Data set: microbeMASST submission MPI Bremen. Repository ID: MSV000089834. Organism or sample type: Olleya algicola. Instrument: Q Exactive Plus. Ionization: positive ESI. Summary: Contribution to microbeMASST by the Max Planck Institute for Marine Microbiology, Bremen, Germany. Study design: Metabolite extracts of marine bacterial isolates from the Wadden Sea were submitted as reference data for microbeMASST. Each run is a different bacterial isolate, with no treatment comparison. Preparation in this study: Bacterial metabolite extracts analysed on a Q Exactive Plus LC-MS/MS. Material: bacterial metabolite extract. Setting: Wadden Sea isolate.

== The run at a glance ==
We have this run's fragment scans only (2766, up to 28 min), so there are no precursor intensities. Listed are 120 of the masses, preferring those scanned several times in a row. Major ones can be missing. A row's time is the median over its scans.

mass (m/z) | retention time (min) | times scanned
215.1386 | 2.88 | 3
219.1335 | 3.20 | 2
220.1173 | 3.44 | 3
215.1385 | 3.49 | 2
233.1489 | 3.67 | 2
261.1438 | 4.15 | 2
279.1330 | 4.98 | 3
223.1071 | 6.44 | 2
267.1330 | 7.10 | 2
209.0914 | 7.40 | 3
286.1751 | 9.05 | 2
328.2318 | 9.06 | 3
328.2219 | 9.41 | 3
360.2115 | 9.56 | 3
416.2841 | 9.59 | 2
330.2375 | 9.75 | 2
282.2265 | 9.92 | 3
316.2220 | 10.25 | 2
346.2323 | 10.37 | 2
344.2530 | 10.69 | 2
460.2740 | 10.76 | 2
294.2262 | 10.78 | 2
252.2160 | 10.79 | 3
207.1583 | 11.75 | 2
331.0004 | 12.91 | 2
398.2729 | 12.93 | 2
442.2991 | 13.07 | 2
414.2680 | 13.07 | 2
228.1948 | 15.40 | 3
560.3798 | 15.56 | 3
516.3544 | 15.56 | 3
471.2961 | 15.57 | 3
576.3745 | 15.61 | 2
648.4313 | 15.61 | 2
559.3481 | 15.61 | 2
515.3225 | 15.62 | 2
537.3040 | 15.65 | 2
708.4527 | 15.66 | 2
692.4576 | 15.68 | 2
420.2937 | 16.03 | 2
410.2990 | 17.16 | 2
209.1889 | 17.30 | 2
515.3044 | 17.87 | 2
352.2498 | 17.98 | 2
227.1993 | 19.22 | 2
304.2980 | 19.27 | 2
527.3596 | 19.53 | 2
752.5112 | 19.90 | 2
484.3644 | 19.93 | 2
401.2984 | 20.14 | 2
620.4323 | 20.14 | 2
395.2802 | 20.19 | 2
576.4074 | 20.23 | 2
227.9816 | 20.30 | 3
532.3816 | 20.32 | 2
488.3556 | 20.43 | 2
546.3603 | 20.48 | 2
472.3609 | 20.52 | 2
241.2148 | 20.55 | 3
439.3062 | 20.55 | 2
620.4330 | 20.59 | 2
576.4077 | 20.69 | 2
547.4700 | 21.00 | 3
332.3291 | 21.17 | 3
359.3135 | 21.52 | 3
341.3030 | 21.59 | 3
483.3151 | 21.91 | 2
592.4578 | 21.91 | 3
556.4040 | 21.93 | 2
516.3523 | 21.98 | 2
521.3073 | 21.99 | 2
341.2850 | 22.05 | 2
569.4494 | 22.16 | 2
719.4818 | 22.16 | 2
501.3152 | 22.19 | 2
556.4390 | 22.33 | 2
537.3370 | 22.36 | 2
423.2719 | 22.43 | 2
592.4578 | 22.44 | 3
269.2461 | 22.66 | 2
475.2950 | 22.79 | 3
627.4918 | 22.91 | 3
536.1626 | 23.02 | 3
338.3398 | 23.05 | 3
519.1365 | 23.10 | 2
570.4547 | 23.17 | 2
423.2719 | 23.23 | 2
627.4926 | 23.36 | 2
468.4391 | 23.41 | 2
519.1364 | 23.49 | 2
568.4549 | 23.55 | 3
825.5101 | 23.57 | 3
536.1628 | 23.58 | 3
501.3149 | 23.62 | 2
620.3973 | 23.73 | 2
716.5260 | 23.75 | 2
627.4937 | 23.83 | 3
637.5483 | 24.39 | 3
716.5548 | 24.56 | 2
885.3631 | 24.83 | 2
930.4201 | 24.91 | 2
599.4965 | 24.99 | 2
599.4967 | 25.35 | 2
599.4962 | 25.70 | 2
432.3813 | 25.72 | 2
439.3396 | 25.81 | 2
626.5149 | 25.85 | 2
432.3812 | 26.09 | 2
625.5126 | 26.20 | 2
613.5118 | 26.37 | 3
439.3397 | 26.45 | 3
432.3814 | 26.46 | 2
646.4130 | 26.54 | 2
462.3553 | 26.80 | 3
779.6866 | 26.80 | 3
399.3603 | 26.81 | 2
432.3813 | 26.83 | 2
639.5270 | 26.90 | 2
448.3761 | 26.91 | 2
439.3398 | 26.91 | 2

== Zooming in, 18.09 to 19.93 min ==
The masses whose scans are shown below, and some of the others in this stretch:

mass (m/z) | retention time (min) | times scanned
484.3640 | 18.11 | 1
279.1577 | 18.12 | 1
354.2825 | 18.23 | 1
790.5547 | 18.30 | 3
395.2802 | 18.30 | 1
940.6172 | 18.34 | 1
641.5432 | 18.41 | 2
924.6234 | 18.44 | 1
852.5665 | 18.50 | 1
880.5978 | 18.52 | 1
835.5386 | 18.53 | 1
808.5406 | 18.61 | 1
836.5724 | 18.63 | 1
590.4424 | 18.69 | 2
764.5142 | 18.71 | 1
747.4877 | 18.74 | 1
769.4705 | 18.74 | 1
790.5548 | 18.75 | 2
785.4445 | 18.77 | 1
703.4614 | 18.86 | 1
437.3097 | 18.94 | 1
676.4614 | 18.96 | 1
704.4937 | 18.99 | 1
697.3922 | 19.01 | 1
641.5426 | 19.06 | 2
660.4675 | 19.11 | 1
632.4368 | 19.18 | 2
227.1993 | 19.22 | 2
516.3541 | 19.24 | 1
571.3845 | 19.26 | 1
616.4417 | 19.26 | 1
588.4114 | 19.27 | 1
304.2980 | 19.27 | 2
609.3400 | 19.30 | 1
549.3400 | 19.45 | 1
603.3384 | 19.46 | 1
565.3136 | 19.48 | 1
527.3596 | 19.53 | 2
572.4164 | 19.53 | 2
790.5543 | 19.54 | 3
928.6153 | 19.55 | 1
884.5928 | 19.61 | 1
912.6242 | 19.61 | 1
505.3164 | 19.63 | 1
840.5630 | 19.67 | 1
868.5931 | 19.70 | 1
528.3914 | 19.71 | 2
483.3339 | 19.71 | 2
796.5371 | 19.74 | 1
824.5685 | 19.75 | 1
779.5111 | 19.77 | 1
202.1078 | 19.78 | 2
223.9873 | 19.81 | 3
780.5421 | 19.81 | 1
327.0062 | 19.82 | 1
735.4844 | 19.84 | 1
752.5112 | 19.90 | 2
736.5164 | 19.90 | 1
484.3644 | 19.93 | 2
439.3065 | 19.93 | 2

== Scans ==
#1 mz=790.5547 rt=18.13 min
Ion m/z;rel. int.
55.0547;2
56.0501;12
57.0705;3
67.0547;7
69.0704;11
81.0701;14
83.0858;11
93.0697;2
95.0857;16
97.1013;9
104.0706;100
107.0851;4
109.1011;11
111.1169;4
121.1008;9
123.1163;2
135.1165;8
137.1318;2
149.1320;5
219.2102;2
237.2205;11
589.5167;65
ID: Likely the lipid PS 36:1 (C42H80NO10P, [M+H]+). Estimated probability 0.85.

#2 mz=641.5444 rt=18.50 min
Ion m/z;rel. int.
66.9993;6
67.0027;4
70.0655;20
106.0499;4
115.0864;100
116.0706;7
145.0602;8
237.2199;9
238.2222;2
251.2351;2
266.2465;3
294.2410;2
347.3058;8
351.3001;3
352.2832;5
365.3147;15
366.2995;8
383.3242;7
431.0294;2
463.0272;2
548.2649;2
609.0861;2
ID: Ion C37H73N2O6+, likely [M+H]+ of C37H72N2O6; structure open. Estimated probability 0.89. Class: Carboxylic acids and derivatives.
Possible structures for C37H72N2O6 [M+H]+ (probability): CC(C)CCCCCCCCCCCC(CC(=O)NC(CCCN)C(=O)O)OC(=O)CC(O)CCCCCCCCCC(C)C (in silico), p=12%; CC(C)CCCCCCCCCCCC(O)CC(=O)NC(CCCN)C(=O)OC(CCCCCCCCCC(C)C)CC(=O)O (in silico), p=4%; something else, p=84%

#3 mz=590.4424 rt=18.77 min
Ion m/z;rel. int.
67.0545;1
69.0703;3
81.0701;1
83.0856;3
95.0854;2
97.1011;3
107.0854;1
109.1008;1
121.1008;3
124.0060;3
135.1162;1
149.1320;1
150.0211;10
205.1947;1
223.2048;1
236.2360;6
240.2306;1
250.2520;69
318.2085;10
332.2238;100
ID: Tentatively CC(C)CCCCCCCCCC=CC(O)C(CS(=O)(=O)O)NC(=O)C(O)CCCCCCCCCCC(C)C or a related isomer (C32H63NO6S, [M+H]+). Estimated probability 0.52. Class: Fatty Acyls.
Possible structures (probability): CC(C)CCCCCCCCCC=CC(O)C(CS(=O)(=O)O)NC(=O)C(O)CCCCCCCCCCC(C)C as [M+H]+, p=34%; CCCCCCCCCCCCC=CC(O)C(CS(=O)(=O)O)NC(=O)C(O)CCCCCCCCCCCCC as [M+H]+, p=10%; RIF-1, CC(C)CCCCCCCCCCC(O)C(=O)NC(CS(=O)(=O)O)C(O)CC(O)CCCCCCCCCC(C)C as [M+H-H2O]+, p=3%; something else, p=53%

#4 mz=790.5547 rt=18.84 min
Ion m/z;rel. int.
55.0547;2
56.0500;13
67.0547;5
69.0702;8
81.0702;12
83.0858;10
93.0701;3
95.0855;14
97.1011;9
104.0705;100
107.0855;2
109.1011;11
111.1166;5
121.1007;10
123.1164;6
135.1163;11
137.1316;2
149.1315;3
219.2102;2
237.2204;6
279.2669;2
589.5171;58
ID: Likely the lipid PS 36:1 (C42H80NO10P, [M+H]+). Estimated probability 0.85.

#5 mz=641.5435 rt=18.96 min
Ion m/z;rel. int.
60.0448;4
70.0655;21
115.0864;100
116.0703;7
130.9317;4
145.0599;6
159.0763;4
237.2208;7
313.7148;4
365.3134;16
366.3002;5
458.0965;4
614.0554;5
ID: Ion C37H73N2O6+, likely [M+H]+ of C37H72N2O6; structure open. Estimated probability 0.89. Class: Carboxylic acids and derivatives.
Possible structures for C37H72N2O6 [M+H]+ (probability): CC(C)CCCCCCCCCCCC(CC(=O)NC(CCCN)C(=O)O)OC(=O)CC(O)CCCCCCCCCC(C)C (in silico), p=12%; CC(C)CCCCCCCCCCCC(O)CC(=O)NC(CCCN)C(=O)OC(CCCCCCCCCC(C)C)CC(=O)O (in silico), p=4%; something else, p=84%

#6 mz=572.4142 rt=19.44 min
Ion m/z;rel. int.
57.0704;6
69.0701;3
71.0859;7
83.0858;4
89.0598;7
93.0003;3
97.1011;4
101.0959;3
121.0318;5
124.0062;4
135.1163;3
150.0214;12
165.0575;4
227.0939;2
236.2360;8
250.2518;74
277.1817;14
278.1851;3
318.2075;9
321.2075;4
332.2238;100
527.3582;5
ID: Small ions: 89.0598 C4H9O2+, 71.0859 C5H11+, 57.0704 C4H9+. Formula: undetermined. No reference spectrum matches.

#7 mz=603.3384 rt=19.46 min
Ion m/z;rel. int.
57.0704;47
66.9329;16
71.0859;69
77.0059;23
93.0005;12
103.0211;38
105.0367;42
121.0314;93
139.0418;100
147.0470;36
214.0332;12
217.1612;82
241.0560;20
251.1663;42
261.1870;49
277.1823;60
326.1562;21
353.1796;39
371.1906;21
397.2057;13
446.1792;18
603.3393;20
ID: Small ions: 71.0859 C5H11+, 57.0704 C4H9+. Formula: undetermined. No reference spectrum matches.

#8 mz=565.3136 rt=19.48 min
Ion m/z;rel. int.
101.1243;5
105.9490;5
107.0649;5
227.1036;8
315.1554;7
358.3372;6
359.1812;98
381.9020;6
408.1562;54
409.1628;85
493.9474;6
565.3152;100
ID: Ion formula probably C26H54KO8S+. Another ion of the same compound would help confirm this. Estimated probability 0.82.

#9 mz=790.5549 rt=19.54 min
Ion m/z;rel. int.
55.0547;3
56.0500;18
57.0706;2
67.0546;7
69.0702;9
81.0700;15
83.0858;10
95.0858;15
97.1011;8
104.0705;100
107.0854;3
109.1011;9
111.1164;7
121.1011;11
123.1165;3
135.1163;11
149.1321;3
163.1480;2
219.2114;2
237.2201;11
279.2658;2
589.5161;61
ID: Likely the lipid PS 36:1 (C42H80NO10P, [M+H]+). Estimated probability 0.85.

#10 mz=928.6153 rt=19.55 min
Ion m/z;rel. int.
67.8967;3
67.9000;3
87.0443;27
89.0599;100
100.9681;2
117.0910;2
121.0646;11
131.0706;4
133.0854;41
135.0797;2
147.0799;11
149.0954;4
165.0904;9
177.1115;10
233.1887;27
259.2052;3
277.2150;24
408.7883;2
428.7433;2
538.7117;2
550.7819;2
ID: Tentatively CC(C)(C)CC(C)(C)c1ccc(OCCOCCOCCOCCOCCOCCOCCOCCOCCOCCOCCOCCOCCOCCOCCOCCO)cc1 or a related isomer (C46H86O17, [M+NH4]+). Estimated probability 0.50.
Possible structures for C46H86O17 [M+NH4]+ (probability): CC(C)(C)CC(C)(C)c1ccc(OCCOCCOCCOCCOCCOCCOCCOCCOCCOCCOCCOCCOCCOCCOCCOCCO)cc1, p=32%; CCCCCCCCc1ccc(OCCOCCOCCOCCOCCOCCOCCOCCOCCOCCOCCOCCOCCOCCOCCOCCO)cc1, p=14%; something else, p=54%

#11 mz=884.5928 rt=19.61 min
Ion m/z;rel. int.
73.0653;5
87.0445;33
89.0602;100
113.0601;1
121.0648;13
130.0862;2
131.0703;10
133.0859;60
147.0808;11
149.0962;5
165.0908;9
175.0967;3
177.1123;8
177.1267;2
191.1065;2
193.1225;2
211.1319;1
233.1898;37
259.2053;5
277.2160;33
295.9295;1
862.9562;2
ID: [M+NH4]+ of C44H82O16; best candidate, uncertain: CC(C)(C)CC(C)(C)c1ccc(OCCOCCOCCOCCOCCOCCOCCOCCOCCOCCOCCOCCOCCOCCOCCO)cc1. Estimated probability 0.56.
Possible structures for C44H82O16 [M+NH4]+ (probability): CC(C)(C)CC(C)(C)c1ccc(OCCOCCOCCOCCOCCOCCOCCOCCOCCOCCOCCOCCOCCOCCOCCO)cc1, p=56%; something else, p=44%

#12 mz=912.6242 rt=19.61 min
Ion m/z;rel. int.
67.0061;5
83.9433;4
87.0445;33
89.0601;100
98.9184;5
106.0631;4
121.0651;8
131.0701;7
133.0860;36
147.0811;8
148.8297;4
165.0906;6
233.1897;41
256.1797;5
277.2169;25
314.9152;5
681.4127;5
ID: Ion C46H90NO16+, likely [M+NH4]+ of C46H86O16; structure open. Estimated probability 0.82.
Possible structures for C46H86O16 [M+NH4]+ (probability): CCCCCCCCCCc1ccc(OCCOCCOCCOCCOCCOCCOCCOCCOCCOCCOCCOCCOCCOCCOCCO)cc1 (in silico), p=7%; CCOCCOCCOCCOCCOCCOCCOCCOCCOCCOCCOCCOCCOCCOCCOCCOc1ccc(C(C)(C)CC(C)(C)C)cc1 (in silico), p=6%; CCCCCCCCc1ccc(OCCOCCOCCOCCOCCOCCOCCOCCOCCOCCOCCOCCOCCOCCOCCOCC)cc1 (in silico), p=4%; something else, p=83%

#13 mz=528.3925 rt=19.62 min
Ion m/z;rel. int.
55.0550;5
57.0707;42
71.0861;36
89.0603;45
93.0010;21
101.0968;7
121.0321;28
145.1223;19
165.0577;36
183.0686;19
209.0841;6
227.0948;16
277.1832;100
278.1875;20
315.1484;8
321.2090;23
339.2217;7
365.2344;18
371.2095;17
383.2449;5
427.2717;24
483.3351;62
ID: Neutral losses: C2H7N to 483.3351. Small ions: 145.1223 C8H17O2+, 101.0968 C6H13O+, 89.0603 C4H9O2+, 71.0861 C5H11+. Commonly read as 89.0603 (polyethylene glycol unit), though other structures fit. Formula: undetermined. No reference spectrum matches.

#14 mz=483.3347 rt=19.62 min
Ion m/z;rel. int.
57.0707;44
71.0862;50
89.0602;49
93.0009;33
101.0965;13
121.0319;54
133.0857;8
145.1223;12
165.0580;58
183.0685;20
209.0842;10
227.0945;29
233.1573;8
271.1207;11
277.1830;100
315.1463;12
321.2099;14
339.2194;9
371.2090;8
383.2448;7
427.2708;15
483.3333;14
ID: Small ions: 145.1223 C8H17O2+, 133.0857 C6H13O3+, 101.0965 C6H13O+, 89.0602 C4H9O2+, 71.0862 C5H11+. Commonly read as 89.0602 (polyethylene glycol unit), though other structures fit. Formula: undetermined. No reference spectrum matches.

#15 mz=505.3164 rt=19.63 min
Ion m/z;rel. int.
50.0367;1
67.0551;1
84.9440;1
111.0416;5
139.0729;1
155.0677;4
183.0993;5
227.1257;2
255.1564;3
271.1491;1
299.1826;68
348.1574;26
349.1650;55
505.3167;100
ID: Ion formula probably C24H50NaO7S+. Estimated probability 0.57.

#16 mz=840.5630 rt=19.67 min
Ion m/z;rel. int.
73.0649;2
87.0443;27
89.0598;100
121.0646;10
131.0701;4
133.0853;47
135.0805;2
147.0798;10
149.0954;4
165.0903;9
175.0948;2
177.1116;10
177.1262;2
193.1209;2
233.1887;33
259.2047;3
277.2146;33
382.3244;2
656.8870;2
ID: Ion C42H82NO15+, likely [M+NH4]+ of C42H78O15; structure open. Estimated probability 0.73.

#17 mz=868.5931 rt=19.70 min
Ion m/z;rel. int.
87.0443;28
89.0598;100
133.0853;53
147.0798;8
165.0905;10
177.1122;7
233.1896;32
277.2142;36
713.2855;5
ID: Ion formula probably C44H86NO15+. Estimated probability 0.73.

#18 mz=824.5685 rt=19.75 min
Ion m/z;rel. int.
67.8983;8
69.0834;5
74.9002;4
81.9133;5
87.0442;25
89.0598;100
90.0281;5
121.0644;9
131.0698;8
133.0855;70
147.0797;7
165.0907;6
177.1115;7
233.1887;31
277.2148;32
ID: Ion C42H82NO14+, likely [M+NH4]+ of C42H78O14; structure open. Estimated probability 0.89.

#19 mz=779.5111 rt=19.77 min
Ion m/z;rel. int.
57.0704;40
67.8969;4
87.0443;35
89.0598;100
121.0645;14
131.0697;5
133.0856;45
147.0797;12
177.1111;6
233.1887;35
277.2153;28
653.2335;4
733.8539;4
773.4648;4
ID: [M+H]+ of C40H74O14; best candidate, uncertain: Triton X-100.13, CC(C)(C)CC(C)(C)c1ccc(OCCOCCOCCOCCOCCOCCOCCOCCOCCOCCOCCOCCOCCO)cc1. Estimated probability 0.54. Class: Benzene and substituted derivatives.
Possible structures for C40H74O14 [M+H]+ (probability): Triton X-100.13, CC(C)(C)CC(C)(C)c1ccc(OCCOCCOCCOCCOCCOCCOCCOCCOCCOCCOCCOCCOCCO)cc1, p=54%; CCCCCCCCc1ccc(OCCOCCOCCOCCOCCOCCOCCOCCOCCOCCOCCOCCOCCO)cc1, p=5%; something else, p=41%

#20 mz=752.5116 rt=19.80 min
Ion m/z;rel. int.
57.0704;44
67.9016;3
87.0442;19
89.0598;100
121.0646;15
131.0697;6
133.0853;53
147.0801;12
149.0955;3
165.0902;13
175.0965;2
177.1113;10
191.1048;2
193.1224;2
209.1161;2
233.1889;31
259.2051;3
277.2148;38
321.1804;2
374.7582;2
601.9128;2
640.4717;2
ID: Likely CC(C)(C)CC(C)(C)c1ccc(OCCOCCOCCOCCOCCOCCOCCOCCOCCOCCOCCOCCO)cc1 (C38H70O13, [M+NH4]+). Estimated probability 0.75. Class: Benzene and substituted derivatives.
Possible structures for C38H70O13 [M+NH4]+ (probability): CC(C)(C)CC(C)(C)c1ccc(OCCOCCOCCOCCOCCOCCOCCOCCOCCOCCOCCOCCO)cc1, p=75%; CCCCCCCCc1ccc(OCCOCCOCCOCCOCCOCCOCCOCCOCCOCCOCCOCCO)cc1, p=4%; something else, p=21%

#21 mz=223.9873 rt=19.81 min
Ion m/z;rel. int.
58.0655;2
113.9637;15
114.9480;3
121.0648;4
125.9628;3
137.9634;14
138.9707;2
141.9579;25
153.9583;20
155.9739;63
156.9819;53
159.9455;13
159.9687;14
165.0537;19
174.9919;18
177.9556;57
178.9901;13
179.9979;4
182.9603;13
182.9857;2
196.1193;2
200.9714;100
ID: Likely inorganic or metal-containing ion. Estimated probability 0.80.

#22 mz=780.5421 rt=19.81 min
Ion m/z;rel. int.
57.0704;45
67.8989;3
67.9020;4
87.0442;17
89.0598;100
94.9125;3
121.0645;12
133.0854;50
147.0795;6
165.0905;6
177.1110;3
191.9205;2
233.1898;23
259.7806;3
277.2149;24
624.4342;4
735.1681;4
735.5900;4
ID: Ion C40H78NO13+, likely [M+NH4]+ of C40H74O13; structure open. Estimated probability 0.89. Class: Benzene and substituted derivatives.
Possible structures for C40H74O13 [M+NH4]+ (probability): CCOCCOCCOCCOCCOCCOCCOCCOCCOCCOCCOCCOCCOc1ccc(C(C)(C)CC(C)(C)C)cc1 (in silico), p=16%; something else, p=84%

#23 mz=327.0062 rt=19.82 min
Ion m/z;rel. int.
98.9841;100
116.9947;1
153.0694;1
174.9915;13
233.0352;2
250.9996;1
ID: Ion formula probably C9H19Cl3O4P+.

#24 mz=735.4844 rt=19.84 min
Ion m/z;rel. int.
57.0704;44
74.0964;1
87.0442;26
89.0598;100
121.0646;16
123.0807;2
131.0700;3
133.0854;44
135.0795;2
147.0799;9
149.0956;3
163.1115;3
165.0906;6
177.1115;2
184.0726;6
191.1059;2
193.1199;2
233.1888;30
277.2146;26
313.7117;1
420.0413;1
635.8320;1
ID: Appears at about the same time as scan 20, and together they fit one molecule, C38H70O13, as [M+NH4]+ there and [M+H]+ here. [M+H]+ of C38H70O13; best candidate, uncertain: CC(C)(C)CC(C)(C)c1ccc(OCCOCCOCCOCCOCCOCCOCCOCCOCCOCCOCCOCCO)cc1. Estimated probability 0.53. Class: Benzene and substituted derivatives.
Possible structures for C38H70O13 [M+H]+ (probability): CC(C)(C)CC(C)(C)c1ccc(OCCOCCOCCOCCOCCOCCOCCOCCOCCOCCOCCOCCO)cc1, p=53%; CCCCCCCCc1ccc(OCCOCCOCCOCCOCCOCCOCCOCCOCCOCCOCCOCCO)cc1, p=6%; something else, p=41%

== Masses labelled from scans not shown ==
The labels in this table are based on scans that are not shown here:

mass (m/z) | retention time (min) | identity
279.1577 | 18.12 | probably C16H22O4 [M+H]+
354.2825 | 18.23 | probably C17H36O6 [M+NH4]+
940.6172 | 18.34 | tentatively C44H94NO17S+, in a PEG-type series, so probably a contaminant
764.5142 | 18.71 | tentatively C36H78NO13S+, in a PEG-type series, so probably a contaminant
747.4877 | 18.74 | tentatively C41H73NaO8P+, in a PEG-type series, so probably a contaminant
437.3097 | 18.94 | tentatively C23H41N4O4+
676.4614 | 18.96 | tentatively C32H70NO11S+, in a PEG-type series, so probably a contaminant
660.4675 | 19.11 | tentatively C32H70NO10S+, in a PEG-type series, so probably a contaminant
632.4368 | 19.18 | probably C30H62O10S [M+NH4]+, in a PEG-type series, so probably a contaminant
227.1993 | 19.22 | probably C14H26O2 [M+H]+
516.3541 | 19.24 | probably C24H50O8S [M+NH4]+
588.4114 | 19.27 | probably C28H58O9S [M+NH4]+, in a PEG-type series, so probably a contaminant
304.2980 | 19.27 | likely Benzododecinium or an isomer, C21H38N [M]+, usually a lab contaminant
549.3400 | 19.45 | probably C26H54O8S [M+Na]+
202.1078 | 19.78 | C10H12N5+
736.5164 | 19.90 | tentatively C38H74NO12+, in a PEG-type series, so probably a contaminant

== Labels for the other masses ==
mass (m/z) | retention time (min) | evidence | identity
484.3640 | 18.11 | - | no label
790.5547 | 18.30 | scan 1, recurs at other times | likely PS 36:1, C42H80NO10P [M+H]+ (perhaps background, or a peak's tail)
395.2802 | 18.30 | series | likely an ethoxylated polymer, in a series with steps of C2H4O
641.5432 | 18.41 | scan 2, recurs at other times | probably C37H72N2O6 [M+H]+ (perhaps background, or a peak's tail)
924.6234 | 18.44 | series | likely an ethoxylated polymer, in a series with steps of C2H4O
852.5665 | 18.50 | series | likely an ethoxylated polymer, in a series with steps of C2H4O
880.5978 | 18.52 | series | likely an ethoxylated polymer, in a series with steps of C2H4O
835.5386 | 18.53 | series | likely an ethoxylated polymer, in a series with steps of C2H4O
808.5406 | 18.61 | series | likely an ethoxylated polymer, in a series with steps of C2H4O
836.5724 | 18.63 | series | likely an ethoxylated polymer, in a series with steps of C2H4O
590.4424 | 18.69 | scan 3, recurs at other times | tentatively CC(C)CCCCCCCCCC=CC(O)C(CS(=O)(=O)O)NC(=O)C(O)CCCCCCCCCCC(C)C or an isomer, C32H63NO6S [M+H]+ (perhaps background, or a peak's tail)
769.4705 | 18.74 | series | likely an ethoxylated polymer, in a series with steps of C2H4O
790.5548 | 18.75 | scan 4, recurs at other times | likely PS 36:1, C42H80NO10P [M+H]+ (perhaps background, or a peak's tail)
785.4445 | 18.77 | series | likely an ethoxylated polymer, in a series with steps of C2H4O
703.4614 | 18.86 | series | likely an ethoxylated polymer, in a series with steps of C2H4O
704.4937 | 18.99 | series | likely an ethoxylated polymer, in a series with steps of C2H4O
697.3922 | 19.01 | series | likely an ethoxylated polymer, in a series with steps of C2H4O
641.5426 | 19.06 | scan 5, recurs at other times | probably C37H72N2O6 [M+H]+ (perhaps background, or a peak's tail)
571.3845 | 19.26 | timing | probably [M+H]+ of the molecule that gives 588.4114 (C28H58O9S), in a PEG-type series, so probably a contaminant
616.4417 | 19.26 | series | likely an ethoxylated polymer, in a series with steps of C2H4O
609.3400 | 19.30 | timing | probably [M+K]+ of the molecule that gives 588.4114 (C28H58O9S), in a PEG-type series, so probably a contaminant
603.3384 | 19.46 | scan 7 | no label
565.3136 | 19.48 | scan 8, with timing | probably [M+K]+ of the molecule that gives 549.3400 (C26H54O8S)
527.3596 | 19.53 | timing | probably [M+H]+ of the molecule that gives 549.3400 (C26H54O8S)
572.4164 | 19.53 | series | likely an ethoxylated polymer, in a series with steps of C2H4O
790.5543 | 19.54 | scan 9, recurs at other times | likely PS 36:1, C42H80NO10P [M+H]+ (perhaps background, or a peak's tail)
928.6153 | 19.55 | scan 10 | tentatively CC(C)(C)CC(C)(C)c1ccc(OCCOCCOCCOCCOCCOCCOCCOCCOCCOCCOCCOCCOCCOCCOCCOCCO)cc1 or an isomer, C46H86O17 [M+NH4]+, usually a lab contaminant
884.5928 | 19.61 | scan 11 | tentatively CC(C)(C)CC(C)(C)c1ccc(OCCOCCOCCOCCOCCOCCOCCOCCOCCOCCOCCOCCOCCOCCOCCO)cc1, C44H82O16 [M+NH4]+, usually a lab contaminant
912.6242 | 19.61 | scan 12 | probably C46H86O16 [M+NH4]+
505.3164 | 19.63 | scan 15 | tentatively C24H50NaO7S+
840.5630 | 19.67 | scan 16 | probably C42H78O15 [M+NH4]+
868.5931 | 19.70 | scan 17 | tentatively C44H86NO15+, in a PEG-type series, so probably a contaminant
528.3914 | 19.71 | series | likely an ethoxylated polymer, in a series with steps of C2H4O
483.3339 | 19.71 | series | likely an ethoxylated polymer, in a series with steps of C2H4O
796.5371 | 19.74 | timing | probably [M+NH4]+ of the molecule that gives 779.5111 (tentatively Triton X-100.13), usually a lab contaminant
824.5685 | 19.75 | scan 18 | probably C42H78O14 [M+NH4]+, in a PEG-type series, so probably a contaminant
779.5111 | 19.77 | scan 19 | tentatively Triton X-100.13, C40H74O14 [M+H]+, usually a lab contaminant
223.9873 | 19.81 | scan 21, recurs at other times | probably an inorganic or metal-containing ion (perhaps background, or a peak's tail)
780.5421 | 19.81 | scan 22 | probably C40H74O13 [M+NH4]+, in a PEG-type series, so probably a contaminant
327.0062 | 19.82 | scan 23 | tentatively C9H19Cl3O4P+
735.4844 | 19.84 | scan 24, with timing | probably [M+H]+ of the molecule that gives 752.5112 (C38H70O13), usually a lab contaminant
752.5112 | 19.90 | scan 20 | likely CC(C)(C)CC(C)(C)c1ccc(OCCOCCOCCOCCOCCOCCOCCOCCOCCOCCOCCOCCO)cc1, C38H70O13 [M+NH4]+, usually a lab contaminant
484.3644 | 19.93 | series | likely an ethoxylated polymer, in a series with steps of C2H4O
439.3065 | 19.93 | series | likely an ethoxylated polymer, in a series with steps of C2H4O

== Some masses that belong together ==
- At 19.27 min, 3 masses probably come from one molecule, C28H58O9S, in a PEG-type series, so probably a contaminant: 588.4114 [M+NH4]+, 571.3845 [M+H]+ and 609.3400 [M+K]+.
- At 19.45 min, 3 masses probably come from one molecule, C26H54O8S: 549.3400 [M+Na]+, 527.3596 [M+H]+ and 565.3136 [M+K]+.
- At 19.77 min, 2 masses probably come from one molecule, tentatively Triton X-100.13 (C40H74O14), usually a lab contaminant: 779.5111 [M+H]+ and 796.5371 [M+NH4]+.
- At 19.90 min, 2 masses probably come from one molecule, likely CC(C)(C)CC(C)(C)c1ccc(OCCOCCOCCOCCOCCOCCOCCOCCOCCOCCOCCOCCO)cc1 (C38H70O13), usually a lab contaminant: 752.5112 [M+NH4]+ and 735.4844 [M+H]+.